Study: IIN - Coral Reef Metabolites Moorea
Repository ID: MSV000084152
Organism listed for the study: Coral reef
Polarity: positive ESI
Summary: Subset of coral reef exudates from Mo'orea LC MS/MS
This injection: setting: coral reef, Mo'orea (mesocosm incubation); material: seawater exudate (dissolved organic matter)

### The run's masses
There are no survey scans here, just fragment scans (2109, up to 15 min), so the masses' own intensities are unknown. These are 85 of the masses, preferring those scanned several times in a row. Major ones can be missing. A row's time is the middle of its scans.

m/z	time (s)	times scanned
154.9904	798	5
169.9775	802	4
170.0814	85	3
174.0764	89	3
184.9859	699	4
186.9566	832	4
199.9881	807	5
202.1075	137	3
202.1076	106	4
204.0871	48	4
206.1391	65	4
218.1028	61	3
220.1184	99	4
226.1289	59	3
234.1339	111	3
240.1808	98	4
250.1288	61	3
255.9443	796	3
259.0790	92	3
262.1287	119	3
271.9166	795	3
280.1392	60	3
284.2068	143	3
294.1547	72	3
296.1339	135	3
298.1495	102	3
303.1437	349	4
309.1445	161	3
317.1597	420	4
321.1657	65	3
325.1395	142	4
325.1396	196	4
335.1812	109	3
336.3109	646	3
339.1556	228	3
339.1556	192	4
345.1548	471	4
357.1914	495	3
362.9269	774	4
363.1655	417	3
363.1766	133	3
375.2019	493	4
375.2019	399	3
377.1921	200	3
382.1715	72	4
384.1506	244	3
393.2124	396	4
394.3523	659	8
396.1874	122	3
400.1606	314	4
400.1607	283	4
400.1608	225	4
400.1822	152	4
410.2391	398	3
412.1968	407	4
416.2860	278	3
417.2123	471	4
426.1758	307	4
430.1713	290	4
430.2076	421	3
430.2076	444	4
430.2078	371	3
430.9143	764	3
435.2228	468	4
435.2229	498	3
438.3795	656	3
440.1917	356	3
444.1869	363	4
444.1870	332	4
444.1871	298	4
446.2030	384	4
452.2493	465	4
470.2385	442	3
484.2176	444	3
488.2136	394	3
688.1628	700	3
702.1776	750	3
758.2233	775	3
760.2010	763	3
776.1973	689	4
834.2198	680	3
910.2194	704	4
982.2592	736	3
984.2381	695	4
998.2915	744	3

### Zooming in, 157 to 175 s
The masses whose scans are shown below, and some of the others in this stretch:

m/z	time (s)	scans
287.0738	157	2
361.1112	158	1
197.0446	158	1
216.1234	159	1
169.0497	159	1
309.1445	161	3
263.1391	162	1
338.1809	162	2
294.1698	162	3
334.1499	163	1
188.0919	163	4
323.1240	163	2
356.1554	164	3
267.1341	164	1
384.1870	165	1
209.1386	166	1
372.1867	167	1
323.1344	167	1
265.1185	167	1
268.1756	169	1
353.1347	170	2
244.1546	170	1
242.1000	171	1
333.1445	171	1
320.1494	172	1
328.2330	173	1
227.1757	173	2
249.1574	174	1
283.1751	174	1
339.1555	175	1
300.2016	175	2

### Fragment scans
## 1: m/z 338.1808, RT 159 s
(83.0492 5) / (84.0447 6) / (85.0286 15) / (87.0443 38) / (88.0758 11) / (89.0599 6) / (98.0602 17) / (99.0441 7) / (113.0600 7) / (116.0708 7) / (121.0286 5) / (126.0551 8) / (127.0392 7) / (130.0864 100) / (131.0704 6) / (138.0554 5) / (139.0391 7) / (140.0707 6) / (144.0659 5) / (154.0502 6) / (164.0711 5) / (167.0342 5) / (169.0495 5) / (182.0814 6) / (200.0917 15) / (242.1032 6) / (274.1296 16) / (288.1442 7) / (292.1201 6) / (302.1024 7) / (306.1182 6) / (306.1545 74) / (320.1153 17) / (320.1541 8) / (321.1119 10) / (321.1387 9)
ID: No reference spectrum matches. Ranked ion formulas (unconfirmed): C14H28NO8+, score 0.52. Assuming C14H28NO8+: fragments: 306.1545 C13H24NO7+, 288.1442 C13H22NO6+, 274.1296 C12H20NO6+, 242.1032 C11H16NO5+, 182.0814 C9H12NO3+, 169.0495 C8H9O4+, 167.0342 C8H7O4+, 164.0711 C9H10NO2+, 154.0502 C7H8NO3+, 139.0391 C7H7O3+, 131.0704 C6H11O3+, 127.0392 C6H7O3+, 121.0286 C7H5O2+, 113.0600 C6H9O2+, 99.0441 C5H7O2+, 89.0599 C4H9O2+, 87.0443 C4H7O2+, 85.0286 C4H5O2+, 83.0492 C5H7O+. Mass differences fit CH4O to 306.1545.

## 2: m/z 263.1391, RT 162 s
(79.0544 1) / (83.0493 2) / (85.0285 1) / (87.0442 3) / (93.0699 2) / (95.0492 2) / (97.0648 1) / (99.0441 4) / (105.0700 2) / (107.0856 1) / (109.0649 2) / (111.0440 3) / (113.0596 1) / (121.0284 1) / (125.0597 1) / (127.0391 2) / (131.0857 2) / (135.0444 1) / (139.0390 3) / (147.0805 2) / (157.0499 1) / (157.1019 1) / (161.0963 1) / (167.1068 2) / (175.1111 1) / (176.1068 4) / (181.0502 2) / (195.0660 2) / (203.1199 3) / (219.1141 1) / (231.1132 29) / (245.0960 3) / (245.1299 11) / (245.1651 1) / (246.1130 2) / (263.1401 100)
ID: Ion formula C14H19N2O3+; adduct and structure open.
Peaks: 263.1401 C14H19N2O3+ (precursor); 246.1130 C14H16NO3+; 231.1132 C13H15N2O2+; 176.1068 C11H14NO+; 167.1068 C10H15O2+; 161.0963 C11H13O+; 157.1019 C12H13+; 147.0805 C10H11O+; 139.0390 C7H7O3+; 135.0444 C8H7O2+; 131.0857 C10H11+; 127.0391 C6H7O3+; 125.0597 C7H9O2+; 113.0596 C6H9O2+; 111.0440 C6H7O2+; 109.0649 C7H9O+; 107.0856 C8H11+; 105.0700 C8H9+; 99.0441 C5H7O2+; 97.0648 C6H9O+; 95.0492 C6H7O+; 93.0699 C7H9+; 87.0442 C4H7O2+; 85.0285 C4H5O2+; 83.0493 C5H7O+; 79.0544 C6H7+

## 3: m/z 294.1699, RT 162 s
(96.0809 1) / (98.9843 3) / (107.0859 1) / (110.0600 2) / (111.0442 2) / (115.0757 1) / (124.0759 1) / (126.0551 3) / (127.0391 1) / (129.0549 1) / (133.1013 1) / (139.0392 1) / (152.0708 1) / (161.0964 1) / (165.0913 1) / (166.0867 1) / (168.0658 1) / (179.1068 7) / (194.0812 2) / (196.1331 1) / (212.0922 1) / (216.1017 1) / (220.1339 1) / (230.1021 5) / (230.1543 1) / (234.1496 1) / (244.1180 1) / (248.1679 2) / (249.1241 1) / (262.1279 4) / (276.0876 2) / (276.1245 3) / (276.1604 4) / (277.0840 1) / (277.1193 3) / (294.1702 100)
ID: Ion formula C16H24NO4+; adduct and structure open.
Peaks: 294.1702 C16H24NO4+ (precursor); 276.1604 C16H22NO3+; 234.1496 C14H20NO2+; 230.1543 C15H20NO+; 220.1339 C13H18NO2+; 216.1017 C13H14NO2+; 212.0922 C10H14NO4+; 196.1331 C11H18NO2+; 194.0812 C10H12NO3+; 179.1068 C11H15O2+; 168.0658 C8H10NO3+; 166.0867 C9H12NO2+; 165.0913 C10H13O2+; 161.0964 C11H13O+; 152.0708 C8H10NO2+; 139.0392 C7H7O3+; 133.1013 C10H13+; 129.0549 C6H9O3+; 127.0391 C6H7O3+; 126.0551 C6H8NO2+; 124.0759 C7H10NO+; 115.0757 C6H11O2+; 111.0442 C6H7O2+; 110.0600 C6H8NO+; 107.0859 C8H11+; 96.0809 C6H10N+

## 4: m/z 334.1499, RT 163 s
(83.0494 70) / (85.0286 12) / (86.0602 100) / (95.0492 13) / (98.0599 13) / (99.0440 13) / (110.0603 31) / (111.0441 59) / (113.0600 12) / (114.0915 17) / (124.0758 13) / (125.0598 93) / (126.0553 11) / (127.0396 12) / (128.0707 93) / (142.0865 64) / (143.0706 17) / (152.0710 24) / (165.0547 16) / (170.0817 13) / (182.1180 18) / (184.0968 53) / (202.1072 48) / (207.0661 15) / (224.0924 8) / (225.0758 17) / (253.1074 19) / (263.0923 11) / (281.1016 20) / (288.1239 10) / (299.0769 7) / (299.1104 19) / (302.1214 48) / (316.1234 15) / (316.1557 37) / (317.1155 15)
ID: Ion formula C14H24NO8+; adduct and structure open.
Peaks: 281.1016 C14H17O6+; 263.0923 C14H15O5+; 253.1074 C13H17O5+; 225.0758 C11H13O5+; 224.0924 C11H14NO4+; 207.0661 C11H11O4+; 202.1072 C9H16NO4+; 184.0968 C9H14NO3+; 182.1180 C10H16NO2+; 170.0817 C8H12NO3+; 165.0547 C9H9O3+; 152.0710 C8H10NO2+; 143.0706 C7H11O3+; 127.0396 C6H7O3+; 125.0598 C7H9O2+; 113.0600 C6H9O2+; 111.0441 C6H7O2+; 99.0440 C5H7O2+; 95.0492 C6H7O+; 85.0286 C4H5O2+; 83.0494 C5H7O+

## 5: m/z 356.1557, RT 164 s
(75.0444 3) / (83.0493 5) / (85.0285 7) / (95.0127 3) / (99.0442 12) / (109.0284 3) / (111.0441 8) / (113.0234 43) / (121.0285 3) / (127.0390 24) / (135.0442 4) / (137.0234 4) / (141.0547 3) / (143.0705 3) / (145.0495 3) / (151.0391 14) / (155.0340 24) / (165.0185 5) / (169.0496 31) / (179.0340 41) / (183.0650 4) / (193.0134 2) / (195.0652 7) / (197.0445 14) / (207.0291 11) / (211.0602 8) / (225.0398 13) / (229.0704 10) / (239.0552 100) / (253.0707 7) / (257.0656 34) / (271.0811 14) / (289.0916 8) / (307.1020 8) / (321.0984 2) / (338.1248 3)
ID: C13H26NO10+; most likely C13H22O10 as [M+NH4]+. No structure assigned.
Peaks: 307.1020 C12H19O9+; 289.0916 C12H17O8+; 271.0811 C12H15O7+; 257.0656 C11H13O7+; 253.0707 C12H13O6+; 239.0552 C11H11O6+; 229.0704 C10H13O6+; 225.0398 C10H9O6+; 211.0602 C10H11O5+; 195.0652 C10H11O4+; 183.0650 C9H11O4+; 179.0340 C9H7O4+; 169.0496 C8H9O4+; 165.0185 C8H5O4+; 155.0340 C7H7O4+; 151.0391 C8H7O3+; 137.0234 C7H5O3+; 135.0442 C8H7O2+; 127.0390 C6H7O3+; 113.0234 C5H5O3+; 111.0441 C6H7O2+; 99.0442 C5H7O2+; 85.0285 C4H5O2+; 83.0493 C5H7O+

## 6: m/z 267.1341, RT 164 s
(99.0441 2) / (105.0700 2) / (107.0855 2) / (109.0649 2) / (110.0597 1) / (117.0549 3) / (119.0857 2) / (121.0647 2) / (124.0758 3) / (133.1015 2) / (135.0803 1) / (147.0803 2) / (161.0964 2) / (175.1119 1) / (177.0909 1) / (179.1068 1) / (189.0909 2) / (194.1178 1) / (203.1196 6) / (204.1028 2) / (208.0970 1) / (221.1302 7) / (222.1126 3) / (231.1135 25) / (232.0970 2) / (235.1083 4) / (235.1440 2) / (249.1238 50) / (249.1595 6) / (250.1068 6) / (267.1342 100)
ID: C13H19N2O4+; most likely C13H18N2O4 as [M+H]+. No structure assigned.
Peaks: 267.1342 C13H19N2O4+ (precursor); 250.1068 C13H16NO4+; 249.1238 C13H17N2O3+; 235.1083 C12H15N2O3+; 231.1135 C13H15N2O2+; 222.1126 C12H16NO3+; 204.1028 C12H14NO2+; 161.0964 C11H13O+; 124.0758 C7H10NO+; 117.0549 C5H9O3+; 107.0855 C8H11+; 99.0441 C5H7O2+

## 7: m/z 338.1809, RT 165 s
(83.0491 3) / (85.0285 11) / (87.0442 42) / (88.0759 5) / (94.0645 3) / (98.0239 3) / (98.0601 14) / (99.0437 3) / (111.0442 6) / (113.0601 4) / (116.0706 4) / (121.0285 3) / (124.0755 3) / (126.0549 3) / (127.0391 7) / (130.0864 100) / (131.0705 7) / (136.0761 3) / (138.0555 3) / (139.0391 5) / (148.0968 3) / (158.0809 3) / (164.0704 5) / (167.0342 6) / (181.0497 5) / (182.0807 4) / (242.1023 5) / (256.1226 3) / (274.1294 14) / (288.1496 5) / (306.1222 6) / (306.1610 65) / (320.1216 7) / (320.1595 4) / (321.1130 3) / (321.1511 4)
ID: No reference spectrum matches. Formula: undetermined. Small ions: 131.0705 C6H11O3+, 130.0864 C6H12NO2+, 127.0391 C6H7O3+, 111.0442 C6H7O2+, 98.0601 C5H8NO+, 87.0442 C4H7O2+, 85.0285 C4H5O2+.

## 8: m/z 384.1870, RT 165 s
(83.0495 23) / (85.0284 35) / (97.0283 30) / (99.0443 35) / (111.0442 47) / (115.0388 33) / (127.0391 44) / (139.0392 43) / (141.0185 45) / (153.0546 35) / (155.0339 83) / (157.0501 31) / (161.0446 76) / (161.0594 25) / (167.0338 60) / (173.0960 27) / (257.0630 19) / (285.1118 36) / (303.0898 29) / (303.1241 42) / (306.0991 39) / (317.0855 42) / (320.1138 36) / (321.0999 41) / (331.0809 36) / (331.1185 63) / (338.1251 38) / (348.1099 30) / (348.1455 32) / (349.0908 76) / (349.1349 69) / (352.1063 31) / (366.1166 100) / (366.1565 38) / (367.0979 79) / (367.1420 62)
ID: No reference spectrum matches. Formula: undetermined. Small ions: 161.0446 C6H9O5+, 153.0546 C8H9O3+, 141.0185 C6H5O4+, 139.0392 C7H7O3+, 127.0391 C6H7O3+, 115.0388 C5H7O3+, 111.0442 C6H7O2+, 99.0443 C5H7O2+, 97.0283 C5H5O2+, 85.0284 C4H5O2+, 83.0495 C5H7O+.

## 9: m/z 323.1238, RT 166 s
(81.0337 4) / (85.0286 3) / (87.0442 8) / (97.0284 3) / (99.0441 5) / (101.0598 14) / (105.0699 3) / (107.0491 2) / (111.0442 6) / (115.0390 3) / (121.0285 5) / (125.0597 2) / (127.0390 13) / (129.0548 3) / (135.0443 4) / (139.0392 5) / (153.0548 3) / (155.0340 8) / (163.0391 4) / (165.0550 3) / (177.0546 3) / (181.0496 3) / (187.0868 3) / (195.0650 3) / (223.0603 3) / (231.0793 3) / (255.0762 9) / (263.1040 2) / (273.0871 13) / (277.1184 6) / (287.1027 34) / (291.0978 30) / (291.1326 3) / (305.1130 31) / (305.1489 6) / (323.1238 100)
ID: Ion formula C15H19N2O6+; adduct and structure open.
Peaks: 323.1238 C15H19N2O6+ (precursor); 305.1130 C15H17N2O5+; 291.0978 C14H15N2O5+; 287.1027 C15H15N2O4+; 277.1184 C14H17N2O4+; 273.0871 C14H13N2O4+; 255.0762 C14H11N2O3+; 223.0603 C11H11O5+; 195.0650 C10H11O4+; 187.0868 C11H11N2O+; 181.0496 C9H9O4+; 177.0546 C10H9O3+; 165.0550 C9H9O3+; 163.0391 C9H7O3+; 155.0340 C7H7O4+; 153.0548 C8H9O3+; 139.0392 C7H7O3+; 135.0443 C8H7O2+; 129.0548 C6H9O3+; 127.0390 C6H7O3+; 125.0597 C7H9O2+; 121.0285 C7H5O2+; 115.0390 C5H7O3+; 111.0442 C6H7O2+; 107.0491 C7H7O+; 105.0699 C8H9+; 101.0598 C5H9O2+; 99.0441 C5H7O2+; 97.0284 C5H5O2+; 87.0442 C4H7O2+; 85.0286 C4H5O2+; 81.0337 C5H5O+

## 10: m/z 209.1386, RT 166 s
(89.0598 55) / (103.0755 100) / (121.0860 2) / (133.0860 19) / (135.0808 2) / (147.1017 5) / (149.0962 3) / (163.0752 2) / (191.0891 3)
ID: Likely COCCOCCOCCOCCO (C9H20O5, [M+H]+). Class: Organooxygen compounds.
Structure candidates for C9H20O5 [M+H]+, most likely first: 82% COCCOCCOCCOCCO; 18% none of these
Peaks: 147.1017 C7H15O3+ from *CCOCCOCCOC; 133.0860 C6H13O3+; 103.0755 C5H11O2+ from *CCOCCOC; 89.0598 C4H9O2+

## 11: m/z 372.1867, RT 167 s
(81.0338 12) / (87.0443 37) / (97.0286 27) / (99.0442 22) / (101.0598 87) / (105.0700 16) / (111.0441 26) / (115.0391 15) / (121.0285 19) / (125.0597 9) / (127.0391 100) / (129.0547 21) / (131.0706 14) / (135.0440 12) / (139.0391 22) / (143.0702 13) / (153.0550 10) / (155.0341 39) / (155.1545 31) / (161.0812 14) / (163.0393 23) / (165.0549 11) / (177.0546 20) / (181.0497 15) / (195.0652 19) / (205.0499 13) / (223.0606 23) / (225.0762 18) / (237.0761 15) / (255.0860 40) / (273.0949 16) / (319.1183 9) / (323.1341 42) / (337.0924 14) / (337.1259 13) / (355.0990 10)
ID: C14H30NO10+; most likely C14H26O10 as [M+NH4]+. No structure assigned.
Peaks: 323.1341 C13H23O9+; 255.0860 C12H15O6+; 225.0762 C11H13O5+; 195.0652 C10H11O4+; 181.0497 C9H9O4+; 177.0546 C10H9O3+; 165.0549 C9H9O3+; 163.0393 C9H7O3+; 161.0812 C7H13O4+; 155.0341 C7H7O4+; 153.0550 C8H9O3+; 143.0702 C7H11O3+; 139.0391 C7H7O3+; 135.0440 C8H7O2+; 131.0706 C6H11O3+; 129.0547 C6H9O3+; 127.0391 C6H7O3+; 125.0597 C7H9O2+; 121.0285 C7H5O2+; 115.0391 C5H7O3+; 111.0441 C6H7O2+; 105.0700 C8H9+; 101.0598 C5H9O2+; 99.0442 C5H7O2+; 97.0286 C5H5O2+; 87.0443 C4H7O2+; 81.0338 C5H5O+

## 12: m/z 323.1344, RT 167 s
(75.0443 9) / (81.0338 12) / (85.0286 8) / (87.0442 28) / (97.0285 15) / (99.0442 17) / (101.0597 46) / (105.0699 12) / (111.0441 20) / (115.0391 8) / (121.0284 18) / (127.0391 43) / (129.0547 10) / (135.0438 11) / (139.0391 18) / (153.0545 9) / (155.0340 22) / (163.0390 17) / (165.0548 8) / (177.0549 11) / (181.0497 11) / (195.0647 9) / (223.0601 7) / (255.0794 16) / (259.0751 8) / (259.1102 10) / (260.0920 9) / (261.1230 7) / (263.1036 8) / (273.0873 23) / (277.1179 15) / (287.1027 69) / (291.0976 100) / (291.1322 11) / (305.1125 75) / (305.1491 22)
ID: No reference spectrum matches. Formula: undetermined. Small ions: 129.0547 C6H9O3+, 127.0391 C6H7O3+, 115.0391 C5H7O3+, 111.0441 C6H7O2+, 105.0699 C8H9+, 101.0597 C5H9O2+, 99.0442 C5H7O2+, 97.0285 C5H5O2+, 87.0442 C4H7O2+, 85.0286 C4H5O2+, 81.0338 C5H5O+, 75.0443 C3H7O2+.

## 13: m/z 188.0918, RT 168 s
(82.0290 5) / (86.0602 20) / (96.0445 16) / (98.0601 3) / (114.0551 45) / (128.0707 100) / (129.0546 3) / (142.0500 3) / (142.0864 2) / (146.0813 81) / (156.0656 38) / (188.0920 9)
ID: Ion formula C8H14NO4+; adduct and structure open.
Peaks: 188.0920 C8H14NO4+ (precursor); 156.0656 C7H10NO3+; 146.0813 C6H12NO3+; 128.0707 C6H10NO2+; 114.0551 C5H8NO2+; 96.0445 C5H6NO+; 86.0602 C4H8NO+; 82.0290 C4H4NO+

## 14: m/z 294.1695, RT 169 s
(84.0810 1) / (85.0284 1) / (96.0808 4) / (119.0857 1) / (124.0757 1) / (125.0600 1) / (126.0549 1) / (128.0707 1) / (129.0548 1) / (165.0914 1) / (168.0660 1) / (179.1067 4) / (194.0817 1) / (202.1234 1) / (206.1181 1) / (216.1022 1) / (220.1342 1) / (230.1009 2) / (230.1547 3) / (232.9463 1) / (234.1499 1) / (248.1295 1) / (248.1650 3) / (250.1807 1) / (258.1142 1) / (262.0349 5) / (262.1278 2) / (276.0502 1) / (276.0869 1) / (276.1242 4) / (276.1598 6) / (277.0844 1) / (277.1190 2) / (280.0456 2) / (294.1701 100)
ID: Ion formula C16H24NO4+; adduct and structure open. This scan alone may not settle the call.
Peaks: 294.1701 C16H24NO4+ (precursor); 276.1598 C16H22NO3+; 250.1807 C15H24NO2+; 248.1650 C15H22NO2+; 234.1499 C14H20NO2+; 230.1547 C15H20NO+; 220.1342 C13H18NO2+; 216.1022 C13H14NO2+; 206.1181 C12H16NO2+; 202.1234 C13H16NO+; 194.0817 C10H12NO3+; 179.1067 C11H15O2+; 168.0660 C8H10NO3+; 165.0914 C10H13O2+; 129.0548 C6H9O3+; 128.0707 C6H10NO2+; 126.0549 C6H8NO2+; 125.0600 C7H9O2+; 124.0757 C7H10NO+; 119.0857 C9H11+; 96.0808 C6H10N+; 85.0284 C4H5O2+; 84.0810 C5H10N+

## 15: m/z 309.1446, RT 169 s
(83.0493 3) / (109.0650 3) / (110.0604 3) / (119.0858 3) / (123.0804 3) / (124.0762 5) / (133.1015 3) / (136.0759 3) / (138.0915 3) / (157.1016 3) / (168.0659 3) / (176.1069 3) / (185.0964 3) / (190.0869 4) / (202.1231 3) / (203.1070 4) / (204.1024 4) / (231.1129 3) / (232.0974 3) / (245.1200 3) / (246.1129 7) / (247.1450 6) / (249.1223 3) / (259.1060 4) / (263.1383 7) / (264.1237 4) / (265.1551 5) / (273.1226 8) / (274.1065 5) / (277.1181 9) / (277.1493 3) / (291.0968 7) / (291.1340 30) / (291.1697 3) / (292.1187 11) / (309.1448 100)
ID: Ion formula C15H21N2O5+; adduct and structure open.
Peaks: 309.1448 C15H21N2O5+ (precursor); 292.1187 C15H18NO5+; 291.1340 C15H19N2O4+; 277.1181 C14H17N2O4+; 273.1226 C15H17N2O3+; 265.1551 C14H21N2O3+; 264.1237 C14H18NO4+; 263.1383 C14H19N2O3+; 247.1450 C14H19N2O2+; 246.1129 C14H16NO3+; 232.0974 C13H14NO3+; 231.1129 C13H15N2O2+; 204.1024 C12H14NO2+; 203.1070 C13H15O2+; 202.1231 C13H16NO+; 190.0869 C11H12NO2+; 185.0964 C13H13O+; 176.1069 C11H14NO+; 168.0659 C8H10NO3+; 157.1016 C12H13+; 138.0915 C8H12NO+; 136.0759 C8H10NO+; 133.1015 C10H13+; 124.0762 C7H10NO+; 123.0804 C8H11O+; 119.0858 C9H11+; 110.0604 C6H8NO+; 109.0650 C7H9O+; 83.0493 C5H7O+

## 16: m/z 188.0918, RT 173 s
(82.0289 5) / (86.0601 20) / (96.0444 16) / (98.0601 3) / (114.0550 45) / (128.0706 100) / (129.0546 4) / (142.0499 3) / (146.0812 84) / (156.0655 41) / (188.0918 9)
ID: C8H14NO4+; most likely C8H13NO4 as [M+H]+. No structure assigned.
Structure candidates for C8H13NO4 [M+H]+, most likely first: 9% methyl (2S,4R)-1-acetyl-4-hydroxypyrrolidine-2-carboxylate, COC(=O)C1CC(O)CN1C(C)=O; 6% methyl (Z)-2-acetamido-4-methoxybut-2-enoate, COCC=C(NC(C)=O)C(=O)OC; 85% none of these
Peaks: 188.0918 C8H14NO4+ (precursor); 156.0655 C7H10NO3+; 146.0812 C6H12NO3+; 128.0706 C6H10NO2+; 114.0550 C5H8NO2+; 96.0444 C5H6NO+; 86.0601 C4H8NO+; 82.0289 C4H4NO+

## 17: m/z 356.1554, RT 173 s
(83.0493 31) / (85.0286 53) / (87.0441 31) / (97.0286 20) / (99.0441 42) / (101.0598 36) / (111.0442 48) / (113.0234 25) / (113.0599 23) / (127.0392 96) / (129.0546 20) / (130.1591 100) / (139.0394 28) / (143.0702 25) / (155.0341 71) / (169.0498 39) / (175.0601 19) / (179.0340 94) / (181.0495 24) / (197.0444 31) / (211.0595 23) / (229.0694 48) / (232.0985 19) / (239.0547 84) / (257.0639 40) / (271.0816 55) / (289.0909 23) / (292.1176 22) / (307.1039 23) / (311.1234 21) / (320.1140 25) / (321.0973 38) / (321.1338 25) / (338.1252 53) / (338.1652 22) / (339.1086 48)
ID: Best ion formula, uncertain: C13H26NO10+. This scan alone may not settle the call.
Peaks: 289.0909 C12H17O8+; 271.0816 C12H15O7+; 239.0547 C11H11O6+; 211.0595 C10H11O5+; 181.0495 C9H9O4+; 179.0340 C9H7O4+; 175.0601 C7H11O5+; 169.0498 C8H9O4+; 155.0341 C7H7O4+; 143.0702 C7H11O3+; 139.0394 C7H7O3+; 129.0546 C6H9O3+; 127.0392 C6H7O3+; 113.0599 C6H9O2+; 113.0234 C5H5O3+; 111.0442 C6H7O2+; 101.0598 C5H9O2+; 99.0441 C5H7O2+; 97.0286 C5H5O2+; 87.0441 C4H7O2+; 85.0286 C4H5O2+; 83.0493 C5H7O+

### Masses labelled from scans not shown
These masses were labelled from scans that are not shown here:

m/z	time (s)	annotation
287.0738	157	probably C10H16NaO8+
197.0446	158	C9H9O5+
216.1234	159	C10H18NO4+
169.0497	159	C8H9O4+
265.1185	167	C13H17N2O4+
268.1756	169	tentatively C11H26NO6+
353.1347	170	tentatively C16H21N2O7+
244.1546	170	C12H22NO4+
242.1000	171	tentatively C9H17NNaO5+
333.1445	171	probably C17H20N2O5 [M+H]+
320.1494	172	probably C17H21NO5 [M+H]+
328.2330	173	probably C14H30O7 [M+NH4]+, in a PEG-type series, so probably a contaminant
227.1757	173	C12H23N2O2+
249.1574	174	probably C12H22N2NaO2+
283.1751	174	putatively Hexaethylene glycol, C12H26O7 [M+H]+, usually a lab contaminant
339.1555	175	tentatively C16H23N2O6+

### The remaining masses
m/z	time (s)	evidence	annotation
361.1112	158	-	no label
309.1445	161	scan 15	C15H21N2O5+
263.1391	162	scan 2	C14H19N2O3+
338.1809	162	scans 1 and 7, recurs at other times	no label (perhaps background, or a peak's tail)
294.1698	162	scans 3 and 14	C16H24NO4+
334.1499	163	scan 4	C14H24NO8+
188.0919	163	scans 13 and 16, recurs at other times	probably C8H13NO4 [M+H]+ (perhaps background, or a peak's tail)
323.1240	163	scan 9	C15H19N2O6+
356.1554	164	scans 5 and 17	probably C13H22O10 [M+NH4]+
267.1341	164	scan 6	probably C13H18N2O4 [M+H]+
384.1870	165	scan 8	no label
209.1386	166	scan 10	likely COCCOCCOCCOCCO, C9H20O5 [M+H]+, usually a lab contaminant
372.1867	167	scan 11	probably C14H26O10 [M+NH4]+
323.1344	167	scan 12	no label
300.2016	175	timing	probably [M+NH4]+ of the molecule that gives 283.1751 (putatively Hexaethylene glycol), usually a lab contaminant

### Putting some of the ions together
- At 174 s, 2 masses probably come from one molecule, putatively Hexaethylene glycol (C12H26O7), usually a lab contaminant: 283.1751 [M+H]+ and 300.2016 [M+NH4]+.